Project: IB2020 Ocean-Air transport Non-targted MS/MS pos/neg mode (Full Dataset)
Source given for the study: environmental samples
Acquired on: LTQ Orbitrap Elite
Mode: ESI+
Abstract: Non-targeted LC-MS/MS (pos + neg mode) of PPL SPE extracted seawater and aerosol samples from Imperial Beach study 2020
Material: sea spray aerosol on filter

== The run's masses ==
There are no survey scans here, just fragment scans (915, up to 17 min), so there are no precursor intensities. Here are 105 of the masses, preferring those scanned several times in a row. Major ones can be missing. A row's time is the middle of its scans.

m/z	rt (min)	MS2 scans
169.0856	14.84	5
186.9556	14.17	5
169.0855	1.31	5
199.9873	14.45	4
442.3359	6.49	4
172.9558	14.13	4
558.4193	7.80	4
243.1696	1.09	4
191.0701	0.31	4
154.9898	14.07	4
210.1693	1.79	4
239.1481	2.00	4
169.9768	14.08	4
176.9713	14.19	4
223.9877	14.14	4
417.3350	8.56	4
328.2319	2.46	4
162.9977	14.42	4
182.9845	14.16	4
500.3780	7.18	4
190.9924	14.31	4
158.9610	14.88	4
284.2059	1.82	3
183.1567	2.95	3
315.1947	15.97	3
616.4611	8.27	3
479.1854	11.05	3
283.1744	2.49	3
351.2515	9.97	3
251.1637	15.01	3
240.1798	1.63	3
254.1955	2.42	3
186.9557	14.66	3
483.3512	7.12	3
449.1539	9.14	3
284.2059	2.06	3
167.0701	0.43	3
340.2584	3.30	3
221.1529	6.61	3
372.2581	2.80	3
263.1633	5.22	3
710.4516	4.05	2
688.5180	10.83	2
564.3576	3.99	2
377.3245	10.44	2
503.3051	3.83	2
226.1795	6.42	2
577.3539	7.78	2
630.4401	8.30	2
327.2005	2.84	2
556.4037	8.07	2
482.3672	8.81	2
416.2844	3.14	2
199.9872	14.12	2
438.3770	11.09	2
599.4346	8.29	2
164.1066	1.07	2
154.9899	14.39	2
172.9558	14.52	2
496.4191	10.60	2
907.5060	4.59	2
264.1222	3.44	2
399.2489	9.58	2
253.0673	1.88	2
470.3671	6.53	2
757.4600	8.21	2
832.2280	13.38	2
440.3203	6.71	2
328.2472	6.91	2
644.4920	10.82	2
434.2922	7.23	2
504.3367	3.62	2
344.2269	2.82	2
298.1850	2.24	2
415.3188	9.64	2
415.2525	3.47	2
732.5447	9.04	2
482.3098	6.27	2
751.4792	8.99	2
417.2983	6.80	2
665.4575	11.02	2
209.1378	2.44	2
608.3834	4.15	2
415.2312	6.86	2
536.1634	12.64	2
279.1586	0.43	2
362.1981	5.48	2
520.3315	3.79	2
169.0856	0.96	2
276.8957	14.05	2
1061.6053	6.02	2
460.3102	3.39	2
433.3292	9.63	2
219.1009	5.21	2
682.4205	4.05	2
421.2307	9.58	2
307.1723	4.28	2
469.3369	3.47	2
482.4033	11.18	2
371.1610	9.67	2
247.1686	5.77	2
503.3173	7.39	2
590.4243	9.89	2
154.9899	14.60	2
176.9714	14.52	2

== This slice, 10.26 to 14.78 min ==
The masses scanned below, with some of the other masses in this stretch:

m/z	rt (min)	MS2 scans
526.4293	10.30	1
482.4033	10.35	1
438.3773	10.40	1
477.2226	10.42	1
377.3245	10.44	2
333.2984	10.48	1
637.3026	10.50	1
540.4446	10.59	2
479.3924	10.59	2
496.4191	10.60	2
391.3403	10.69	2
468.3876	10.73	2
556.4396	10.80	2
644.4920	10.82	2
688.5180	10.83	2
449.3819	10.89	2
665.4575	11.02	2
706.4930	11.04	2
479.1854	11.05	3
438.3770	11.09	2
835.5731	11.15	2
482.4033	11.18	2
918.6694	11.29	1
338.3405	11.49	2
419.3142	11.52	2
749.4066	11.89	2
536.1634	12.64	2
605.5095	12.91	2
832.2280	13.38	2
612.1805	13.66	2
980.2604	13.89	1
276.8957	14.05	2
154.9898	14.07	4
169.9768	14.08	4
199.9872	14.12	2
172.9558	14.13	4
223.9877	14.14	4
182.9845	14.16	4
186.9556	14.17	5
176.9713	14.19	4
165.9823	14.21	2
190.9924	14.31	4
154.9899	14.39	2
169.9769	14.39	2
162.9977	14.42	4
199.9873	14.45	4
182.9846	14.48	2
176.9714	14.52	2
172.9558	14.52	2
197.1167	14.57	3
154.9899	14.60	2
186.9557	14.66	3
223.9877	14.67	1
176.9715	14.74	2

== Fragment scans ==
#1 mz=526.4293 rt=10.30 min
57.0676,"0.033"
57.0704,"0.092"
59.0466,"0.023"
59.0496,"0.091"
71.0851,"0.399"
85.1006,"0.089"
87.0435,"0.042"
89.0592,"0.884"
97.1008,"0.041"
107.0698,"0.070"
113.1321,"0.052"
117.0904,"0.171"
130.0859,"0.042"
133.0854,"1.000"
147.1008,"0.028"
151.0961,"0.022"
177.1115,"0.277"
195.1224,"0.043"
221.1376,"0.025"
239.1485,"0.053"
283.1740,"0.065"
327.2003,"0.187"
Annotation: Tentatively CCCCCCCCCCCCCOCCOCCOCCOCCOCCOCCOCCO or a related isomer (C27H56O8, [M+NH4]+).
Peak assignments:
  327.2003 = C14H31O8+
  283.1740 = C12H27O7+
  239.1485 = C10H23O6+
  195.1224 = C8H19O5+
  117.0904 = C6H13O2+
  113.1321 = C8H17+
  107.0698 = C4H11O3+
  97.1008 = C7H13+
  87.0435 = C4H7O2+
  85.1006 = C6H13+
  71.0851 = C5H11+
  59.0496 = C3H7O+
  57.0704 = C4H9+

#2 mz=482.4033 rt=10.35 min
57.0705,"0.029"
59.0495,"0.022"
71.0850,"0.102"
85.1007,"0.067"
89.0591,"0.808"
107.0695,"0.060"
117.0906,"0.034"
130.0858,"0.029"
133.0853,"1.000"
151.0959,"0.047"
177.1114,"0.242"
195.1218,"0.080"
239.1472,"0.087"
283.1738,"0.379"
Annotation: Likely formula C25H52O7 ([M+NH4]+, ion C25H56NO7+).
Peak assignments:
  283.1738 = C12H27O7+
  239.1472 = C10H23O6+
  195.1218 = C8H19O5+
  151.0959 = C6H15O4+
  107.0695 = C4H11O3+
  85.1007 = C6H13+
  71.0850 = C5H11+
Candidates for C25H52O7 [M+NH4]+, with the chance of each:
  CCCCCCCCCCCCCOCCOCCOCCOCCOCCOCCO 0.27
  CCCCCCCCCCCC(C)OCCOCCOCCOCCOCCOCCO (in silico) 0.08
  other 0.65

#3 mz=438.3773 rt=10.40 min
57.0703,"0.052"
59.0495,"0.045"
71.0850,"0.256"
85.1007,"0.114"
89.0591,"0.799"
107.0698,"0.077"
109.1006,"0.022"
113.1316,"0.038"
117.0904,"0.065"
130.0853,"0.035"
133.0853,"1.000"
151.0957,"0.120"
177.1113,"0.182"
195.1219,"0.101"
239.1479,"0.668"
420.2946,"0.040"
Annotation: Likely formula C23H48O6 ([M+NH4]+, ion C23H52NO6+). Class: Organooxygen compounds.
Peak assignments:
  239.1479 = C10H23O6+
  195.1219 = C8H19O5+
  151.0957 = C6H15O4+
  117.0904 = C6H13O2+
  107.0698 = C4H11O3+
  85.1007 = C6H13+
  71.0850 = C5H11+
  59.0495 = C3H7O+
  57.0703 = C4H9+
Candidates for C23H48O6 [M+NH4]+, with the chance of each:
  2-[2-[2-[2-(2-tridecoxyethoxy)ethoxy]ethoxy]ethoxy]ethanol, CCCCCCCCCCCCCOCCOCCOCCOCCOCCO 0.13
  CCCCCCCCCCCC(C)OCCOCCOCCOCCOCCO (in silico) 0.08
  CCCCCCCC(CCCCC)OCCOCCOCCOCCOCCO 0.03
  other 0.76

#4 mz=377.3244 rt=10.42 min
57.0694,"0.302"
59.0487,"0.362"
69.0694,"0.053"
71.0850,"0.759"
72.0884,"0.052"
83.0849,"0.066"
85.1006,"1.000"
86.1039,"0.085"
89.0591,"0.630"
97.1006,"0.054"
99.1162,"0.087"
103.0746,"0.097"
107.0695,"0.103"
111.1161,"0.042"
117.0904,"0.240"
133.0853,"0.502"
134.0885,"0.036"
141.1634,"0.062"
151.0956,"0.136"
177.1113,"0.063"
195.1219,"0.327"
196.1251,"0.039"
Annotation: Tentatively 2-[2-[2-(2-tridecoxyethoxy)ethoxy]ethoxy]ethanol, CCCCCCCCCCCCCOCCOCCOCCOCCO or a related isomer (C21H44O5, [M+H]+). Class: Organooxygen compounds.
Peak assignments:
  195.1219 = C8H19O5+
  151.0956 = C6H15O4+
  141.1634 = C10H21+
  117.0904 = C6H13O2+
  111.1161 = C8H15+
  107.0695 = C4H11O3+
  103.0746 = C5H11O2+
  99.1162 = C7H15+
  97.1006 = C7H13+
  85.1006 = C6H13+
  83.0849 = C6H11+
  71.0850 = C5H11+
  69.0694 = C5H9+
  59.0487 = C3H7O+
  57.0694 = C4H9+
Candidates for C21H44O5 [M+H]+, with the chance of each:
  2-[2-[2-(2-tridecoxyethoxy)ethoxy]ethoxy]ethanol, CCCCCCCCCCCCCOCCOCCOCCOCCO 0.35
  other 0.65

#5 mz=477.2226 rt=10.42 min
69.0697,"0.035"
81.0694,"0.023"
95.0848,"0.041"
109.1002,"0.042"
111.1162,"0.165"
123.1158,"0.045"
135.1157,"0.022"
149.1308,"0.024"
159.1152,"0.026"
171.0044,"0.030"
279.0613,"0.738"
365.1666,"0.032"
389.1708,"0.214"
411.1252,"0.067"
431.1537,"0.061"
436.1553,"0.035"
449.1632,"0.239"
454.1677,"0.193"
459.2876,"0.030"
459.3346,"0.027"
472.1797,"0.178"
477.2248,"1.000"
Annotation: Likely formula C27H34O6 ([M+Na]+, ion C27H34NaO6+). This scan alone may not settle the call.
Peak assignments:
  477.2248 = C27H34NaO6+ precursor
  389.1708 = C23H26NaO4+ loss of C4H8O2
  279.0613 = C15H12NaO4+
  123.1158 = C9H15+
  111.1162 = C8H15+
  109.1002 = C8H13+
  95.0848 = C7H11+
  69.0697 = C5H9+
Candidates for C27H34O6 [M+Na]+, with the chance of each:
  CC(C)C(=O)OCC(C)(C)C(OC(=O)c1ccccc1C(=O)OCc1ccccc1)C(C)C 0.40
  CCCC(=O)OCC(C)(C)C(OC(=O)c1ccccc1C(=O)OCc1ccccc1)C(C)C 0.05
  CC(C)C(=O)OC(C)(C)CC(C)(C)COC(=O)c1ccccc1C(=O)OCc1ccccc1 0.04
  CCC(OC(=O)c1ccccc1C(=O)OCc1ccccc1)C(C)C(C)(C)OC(=O)C(C)C 0.03
  other 0.48

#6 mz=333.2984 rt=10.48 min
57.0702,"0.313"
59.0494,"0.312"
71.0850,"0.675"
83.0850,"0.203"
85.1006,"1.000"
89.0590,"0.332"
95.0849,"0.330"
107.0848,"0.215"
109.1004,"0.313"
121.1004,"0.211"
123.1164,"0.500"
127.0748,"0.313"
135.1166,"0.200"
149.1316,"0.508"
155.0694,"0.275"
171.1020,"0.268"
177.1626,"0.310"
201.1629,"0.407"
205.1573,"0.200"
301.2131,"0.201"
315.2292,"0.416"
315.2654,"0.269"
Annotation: Ion formula probably C19H41O4+.
Peak assignments:
  177.1626 = C13H21+
  149.1316 = C11H17+
  135.1166 = C10H15+
  127.0748 = C7H11O2+
  123.1164 = C9H15+
  121.1004 = C9H13+
  109.1004 = C8H13+
  107.0848 = C8H11+
  95.0849 = C7H11+
  85.1006 = C6H13+
  83.0850 = C6H11+
  71.0850 = C5H11+
  59.0494 = C3H7O+
  57.0702 = C4H9+
Candidates for C19H40O4 [M+H]+, with the chance of each:
  1-O-(2R-hydroxy-hexadecyl)-glycerol, CCCCCCCCCCCCCCC(O)COCC(O)CO 0.07
  2-(1-hydroxyhexadecoxy)propane-1,3-diol, CCCCCCCCCCCCCCCC(O)OC(CO)CO 0.04
  2,2-bis(hydroxymethyl)heptadecane-1,3-diol, CCCCCCCCCCCCCCC(O)C(CO)(CO)CO 0.04
  other 0.85

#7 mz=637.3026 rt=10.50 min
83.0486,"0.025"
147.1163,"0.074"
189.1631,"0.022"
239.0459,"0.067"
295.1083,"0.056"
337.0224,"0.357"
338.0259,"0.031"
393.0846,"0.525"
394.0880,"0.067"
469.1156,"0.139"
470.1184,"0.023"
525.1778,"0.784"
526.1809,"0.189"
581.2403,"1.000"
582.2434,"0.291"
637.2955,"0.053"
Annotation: Ion formula probably C33H51O8P2+.
Peak assignments:
  637.2955 = C33H51O8P2+ precursor
  581.2403 = C29H43O8P2+ loss of C4H8
  525.1778 = C25H35O8P2+
  469.1156 = C21H27O8P2+
  393.0846 = C15H23O8P2+
  337.0224 = C11H15O8P2+
  295.1083 = C15H20O4P+
  239.0459 = C11H12O4P+
  147.1163 = C11H15+
Candidates for C33H50O8P2 [M+H]+, with the chance of each:
  CC(C)(C)c1ccc(OP2(=O)OCC3(CO2)COP(=O)(Oc2ccc(C(C)(C)C)cc2C(C)(C)C)OC3)c(C(C)(C)C)c1 0.47
  other 0.53

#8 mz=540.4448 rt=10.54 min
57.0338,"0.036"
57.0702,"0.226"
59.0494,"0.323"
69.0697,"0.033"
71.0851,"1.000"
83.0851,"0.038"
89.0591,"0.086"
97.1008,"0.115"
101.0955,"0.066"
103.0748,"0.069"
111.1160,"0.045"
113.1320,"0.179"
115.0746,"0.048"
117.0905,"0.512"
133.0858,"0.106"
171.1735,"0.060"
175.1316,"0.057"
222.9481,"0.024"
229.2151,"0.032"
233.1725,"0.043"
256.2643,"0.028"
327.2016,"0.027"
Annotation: Tentatively CCCCCCCCCCCCOCC(C)OCC(C)OCCOCCOCCOCCOCCO or a related isomer (C28H58O8, [M+NH4]+). Class: Organooxygen compounds.
Peak assignments:
  175.1316 = C9H19O3+
  171.1735 = C11H23O+
  117.0905 = C6H13O2+
  115.0746 = C6H11O2+
  113.1320 = C8H17+
  111.1160 = C8H15+
  103.0748 = C5H11O2+
  101.0955 = C6H13O+
  97.1008 = C7H13+
  71.0851 = C5H11+
  59.0494 = C3H7O+
  57.0702 = C4H9+

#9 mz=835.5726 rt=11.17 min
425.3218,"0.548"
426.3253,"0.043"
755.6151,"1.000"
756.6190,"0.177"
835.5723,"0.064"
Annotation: Ion formula C42H84NaO14+; adduct and structure open. This ion alone may not settle the call. Much of the strong signal is not assigned to this ion.

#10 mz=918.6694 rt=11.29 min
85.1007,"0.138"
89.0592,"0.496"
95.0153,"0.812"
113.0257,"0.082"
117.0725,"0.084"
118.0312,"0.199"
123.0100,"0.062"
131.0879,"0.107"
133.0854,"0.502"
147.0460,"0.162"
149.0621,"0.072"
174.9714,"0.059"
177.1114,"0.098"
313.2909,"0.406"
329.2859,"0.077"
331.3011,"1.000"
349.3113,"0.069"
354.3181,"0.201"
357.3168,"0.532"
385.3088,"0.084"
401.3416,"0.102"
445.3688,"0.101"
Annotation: Ion formula probably C46H96NO16+. This scan alone may not settle the call.

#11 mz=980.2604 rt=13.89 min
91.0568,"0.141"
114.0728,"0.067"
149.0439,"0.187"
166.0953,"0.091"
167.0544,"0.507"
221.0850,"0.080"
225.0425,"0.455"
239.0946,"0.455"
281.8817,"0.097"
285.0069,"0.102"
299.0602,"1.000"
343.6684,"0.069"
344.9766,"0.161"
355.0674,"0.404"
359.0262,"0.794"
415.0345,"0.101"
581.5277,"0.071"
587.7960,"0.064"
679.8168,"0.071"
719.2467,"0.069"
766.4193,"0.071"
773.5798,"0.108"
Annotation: Reads as siloxane background ion.

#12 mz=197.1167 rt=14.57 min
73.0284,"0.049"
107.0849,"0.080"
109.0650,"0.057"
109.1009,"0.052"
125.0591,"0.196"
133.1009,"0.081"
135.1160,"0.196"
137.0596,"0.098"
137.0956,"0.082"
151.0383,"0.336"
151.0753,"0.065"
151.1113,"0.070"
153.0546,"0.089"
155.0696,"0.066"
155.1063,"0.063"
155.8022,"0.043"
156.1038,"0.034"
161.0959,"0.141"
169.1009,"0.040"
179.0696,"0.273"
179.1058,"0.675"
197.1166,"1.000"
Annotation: [M+H]+ of C11H16O3; probably Loliolide, CC1(C)CC(O)CC2(C)OC(=O)C=C12 or a near isomer.
Peak assignments:
  197.1166 = C11H17O3+ precursor
  179.1058 = C11H15O2+ loss of H2O
  161.0959 = C11H13O+ loss of 2 H2O
  155.1063 = C9H15O2+ loss of C2H2O
  155.0696 = C8H11O3+ loss of C3H6
  153.0546 = C8H9O3+ loss of C3H8
  151.1113 = C10H15O+ loss of CH2O2
  151.0753 = C9H11O2+ loss of C2H6O
  137.0956 = C9H13O+ loss of C2H4O2
  137.0596 = C8H9O2+ loss of C3H8O
  135.1160 = C10H15+ loss of CH2O3
  133.1009 = C10H13+ loss of CH2O2 + H2O
  125.0591 = C7H9O2+ loss of C4H8O
  109.1009 = C8H13+ loss of C3H4O3
  109.0650 = C7H9O+ loss of C4H8O2
  107.0849 = C8H11+ loss of C3H6O3
  73.0284 = C3H5O2+
Candidates for C11H16O3 [M+H]+, with the chance of each:
  Loliolide, CC1(C)CC(O)CC2(C)OC(=O)C=C12 0.42
  other 0.58

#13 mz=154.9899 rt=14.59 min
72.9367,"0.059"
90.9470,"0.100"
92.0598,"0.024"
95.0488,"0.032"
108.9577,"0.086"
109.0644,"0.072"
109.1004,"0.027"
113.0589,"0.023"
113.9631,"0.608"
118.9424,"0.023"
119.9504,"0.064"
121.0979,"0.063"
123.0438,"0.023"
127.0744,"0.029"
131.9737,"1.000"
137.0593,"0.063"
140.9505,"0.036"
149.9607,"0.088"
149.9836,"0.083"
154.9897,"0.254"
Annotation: Reads as inorganic or metal-containing ion.

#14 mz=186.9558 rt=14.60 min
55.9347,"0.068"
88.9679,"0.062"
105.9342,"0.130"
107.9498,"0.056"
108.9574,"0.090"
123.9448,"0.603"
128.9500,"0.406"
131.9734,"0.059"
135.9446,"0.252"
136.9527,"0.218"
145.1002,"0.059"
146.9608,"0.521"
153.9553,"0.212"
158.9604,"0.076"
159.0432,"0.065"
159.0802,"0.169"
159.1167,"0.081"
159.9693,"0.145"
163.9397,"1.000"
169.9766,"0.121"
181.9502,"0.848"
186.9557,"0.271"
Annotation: Reads as inorganic or metal-containing ion.

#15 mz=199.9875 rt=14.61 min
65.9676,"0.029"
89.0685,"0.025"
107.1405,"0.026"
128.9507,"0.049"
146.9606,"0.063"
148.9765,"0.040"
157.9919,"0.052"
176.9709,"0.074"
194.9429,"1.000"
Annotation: Reads as inorganic or metal-containing ion.

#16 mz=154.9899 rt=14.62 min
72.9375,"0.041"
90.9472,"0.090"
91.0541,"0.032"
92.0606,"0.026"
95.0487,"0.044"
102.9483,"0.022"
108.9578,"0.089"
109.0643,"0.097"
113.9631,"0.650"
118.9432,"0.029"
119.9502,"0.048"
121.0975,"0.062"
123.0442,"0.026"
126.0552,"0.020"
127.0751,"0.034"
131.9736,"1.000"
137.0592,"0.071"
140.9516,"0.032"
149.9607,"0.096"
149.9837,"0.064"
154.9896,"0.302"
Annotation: Reads as inorganic or metal-containing ion.

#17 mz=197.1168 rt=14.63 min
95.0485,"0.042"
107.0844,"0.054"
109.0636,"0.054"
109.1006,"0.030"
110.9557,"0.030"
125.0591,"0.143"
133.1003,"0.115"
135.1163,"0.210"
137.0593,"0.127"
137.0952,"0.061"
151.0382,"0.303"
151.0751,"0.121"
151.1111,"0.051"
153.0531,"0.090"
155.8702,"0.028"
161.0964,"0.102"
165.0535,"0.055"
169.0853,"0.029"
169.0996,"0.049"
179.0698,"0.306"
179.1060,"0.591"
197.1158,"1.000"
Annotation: [M+H]+ of C11H16O3; probably Loliolide, CC1(C)CC(O)CC2(C)OC(=O)C=C12 or a near isomer. Class: Benzofurans.
Peak assignments:
  197.1158 = C11H17O3+ precursor
  179.1060 = C11H15O2+ loss of H2O
  169.0853 = C9H13O3+ loss of C2H4
  161.0964 = C11H13O+ loss of 2 H2O
  153.0531 = C8H9O3+ loss of C3H8
  151.1111 = C10H15O+ loss of CH2O2
  151.0751 = C9H11O2+ loss of C2H6O
  137.0952 = C9H13O+ loss of C2H4O2
  137.0593 = C8H9O2+ loss of C3H8O
  135.1163 = C10H15+ loss of CH2O3
  133.1003 = C10H13+ loss of CH2O2 + H2O
  125.0591 = C7H9O2+ loss of C4H8O
  109.1006 = C8H13+ loss of C3H4O3
  109.0636 = C7H9O+ loss of C4H8O2
  107.0844 = C8H11+ loss of C3H6O3
  95.0485 = C6H7O+
Candidates for C11H16O3 [M+H]+, with the chance of each:
  Loliolide, CC1(C)CC(O)CC2(C)OC(=O)C=C12 0.42
  other 0.58

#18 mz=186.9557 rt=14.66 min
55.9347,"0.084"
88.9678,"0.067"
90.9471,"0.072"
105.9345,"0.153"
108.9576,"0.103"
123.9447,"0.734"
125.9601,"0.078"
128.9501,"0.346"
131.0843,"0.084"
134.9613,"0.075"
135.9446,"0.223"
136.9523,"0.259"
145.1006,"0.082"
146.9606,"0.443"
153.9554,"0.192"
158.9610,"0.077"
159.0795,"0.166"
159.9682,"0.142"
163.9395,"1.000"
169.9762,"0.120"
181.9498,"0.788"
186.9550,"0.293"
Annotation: Reads as inorganic or metal-containing ion.

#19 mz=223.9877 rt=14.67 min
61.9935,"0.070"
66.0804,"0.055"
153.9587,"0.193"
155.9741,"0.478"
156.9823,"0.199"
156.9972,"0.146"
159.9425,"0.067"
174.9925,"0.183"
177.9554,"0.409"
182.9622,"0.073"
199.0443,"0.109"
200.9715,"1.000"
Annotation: Reads as inorganic or metal-containing ion.

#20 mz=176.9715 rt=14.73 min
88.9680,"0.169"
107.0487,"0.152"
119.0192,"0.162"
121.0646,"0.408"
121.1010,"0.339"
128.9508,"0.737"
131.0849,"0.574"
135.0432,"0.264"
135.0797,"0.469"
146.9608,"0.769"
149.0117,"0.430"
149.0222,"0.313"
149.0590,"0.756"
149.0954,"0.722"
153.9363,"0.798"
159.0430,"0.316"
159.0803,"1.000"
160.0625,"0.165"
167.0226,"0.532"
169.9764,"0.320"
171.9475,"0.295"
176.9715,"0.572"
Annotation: Losses from the precursor: CH2O to 146.9608. Formula: undetermined. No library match.

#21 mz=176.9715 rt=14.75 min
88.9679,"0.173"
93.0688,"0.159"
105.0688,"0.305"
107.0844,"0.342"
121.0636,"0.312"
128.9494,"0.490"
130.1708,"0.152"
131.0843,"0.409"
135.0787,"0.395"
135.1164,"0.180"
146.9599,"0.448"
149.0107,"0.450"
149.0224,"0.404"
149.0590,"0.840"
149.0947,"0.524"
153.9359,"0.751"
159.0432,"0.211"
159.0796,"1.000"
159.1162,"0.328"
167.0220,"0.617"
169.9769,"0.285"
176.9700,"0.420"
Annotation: Losses from the precursor: CH2O to 146.9599. Formula: undetermined. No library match.

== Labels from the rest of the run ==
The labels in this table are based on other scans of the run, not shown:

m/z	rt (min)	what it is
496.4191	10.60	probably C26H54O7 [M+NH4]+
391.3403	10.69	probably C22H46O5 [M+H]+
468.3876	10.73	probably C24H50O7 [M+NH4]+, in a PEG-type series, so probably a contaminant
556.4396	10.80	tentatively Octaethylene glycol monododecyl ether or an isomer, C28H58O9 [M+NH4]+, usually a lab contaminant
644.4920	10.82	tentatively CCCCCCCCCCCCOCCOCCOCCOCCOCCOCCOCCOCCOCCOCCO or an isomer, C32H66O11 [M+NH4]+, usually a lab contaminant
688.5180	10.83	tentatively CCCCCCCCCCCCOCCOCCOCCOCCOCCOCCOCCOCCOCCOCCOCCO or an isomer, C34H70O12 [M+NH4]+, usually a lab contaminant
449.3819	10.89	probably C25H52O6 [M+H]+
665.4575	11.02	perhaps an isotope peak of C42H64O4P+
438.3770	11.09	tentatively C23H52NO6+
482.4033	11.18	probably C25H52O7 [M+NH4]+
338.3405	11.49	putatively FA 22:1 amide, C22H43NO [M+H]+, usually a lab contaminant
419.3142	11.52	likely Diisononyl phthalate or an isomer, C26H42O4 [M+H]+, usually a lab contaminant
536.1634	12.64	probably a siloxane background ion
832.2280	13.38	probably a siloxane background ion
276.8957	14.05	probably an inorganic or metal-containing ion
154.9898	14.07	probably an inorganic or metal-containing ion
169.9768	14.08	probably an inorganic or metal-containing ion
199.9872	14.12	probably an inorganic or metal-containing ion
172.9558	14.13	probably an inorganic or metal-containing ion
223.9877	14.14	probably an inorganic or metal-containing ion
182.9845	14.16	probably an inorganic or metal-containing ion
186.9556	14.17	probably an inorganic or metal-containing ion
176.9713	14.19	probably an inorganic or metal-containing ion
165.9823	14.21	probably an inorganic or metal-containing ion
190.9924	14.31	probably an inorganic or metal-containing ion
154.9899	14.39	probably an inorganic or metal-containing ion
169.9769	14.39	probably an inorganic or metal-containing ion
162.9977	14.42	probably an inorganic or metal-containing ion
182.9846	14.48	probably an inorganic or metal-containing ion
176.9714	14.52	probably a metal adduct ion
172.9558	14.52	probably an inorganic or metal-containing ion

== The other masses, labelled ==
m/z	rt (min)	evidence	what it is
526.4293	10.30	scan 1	tentatively CCCCCCCCCCCCCOCCOCCOCCOCCOCCOCCOCCO or an isomer, C27H56O8 [M+NH4]+, usually a lab contaminant
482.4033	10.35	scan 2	probably C25H52O7 [M+NH4]+, in a PEG-type series, so probably a contaminant
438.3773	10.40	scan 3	probably C23H48O6 [M+NH4]+, in a PEG-type series, so probably a contaminant
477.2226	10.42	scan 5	probably C27H34O6 [M+Na]+
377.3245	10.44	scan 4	tentatively 2-[2-[2-(2-tridecoxyethoxy)ethoxy]ethoxy]ethanol or an isomer, C21H44O5 [M+H]+, usually a lab contaminant
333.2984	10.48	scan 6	tentatively C19H41O4+
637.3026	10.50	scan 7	tentatively C33H51O8P2+
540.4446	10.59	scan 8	tentatively CCCCCCCCCCCCOCC(C)OCC(C)OCCOCCOCCOCCOCCO or an isomer, C28H58O8 [M+NH4]+, usually a lab contaminant
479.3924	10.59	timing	probably [M+H]+ of the molecule that gives 496.4191 (C26H54O7)
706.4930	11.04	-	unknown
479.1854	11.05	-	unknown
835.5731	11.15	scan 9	probably C42H84NaO14+ (the spectrum may be mixed)
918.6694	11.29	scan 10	tentatively C46H96NO16+
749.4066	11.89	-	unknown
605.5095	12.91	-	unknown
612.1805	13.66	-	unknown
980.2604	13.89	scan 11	probably a siloxane background ion
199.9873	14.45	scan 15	probably an inorganic or metal-containing ion
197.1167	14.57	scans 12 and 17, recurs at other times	likely Loliolide or an isomer, C11H16O3 [M+H]+ (perhaps background, or a peak's tail)
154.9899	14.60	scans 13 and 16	probably an inorganic or metal-containing ion
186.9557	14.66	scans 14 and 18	probably an inorganic or metal-containing ion
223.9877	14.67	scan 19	probably an inorganic or metal-containing ion
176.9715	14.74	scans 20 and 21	unknown

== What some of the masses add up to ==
- At 10.60 min, 2 masses probably come from one molecule, C26H54O7: 496.4191 [M+NH4]+ and 479.3924 [M+H]+.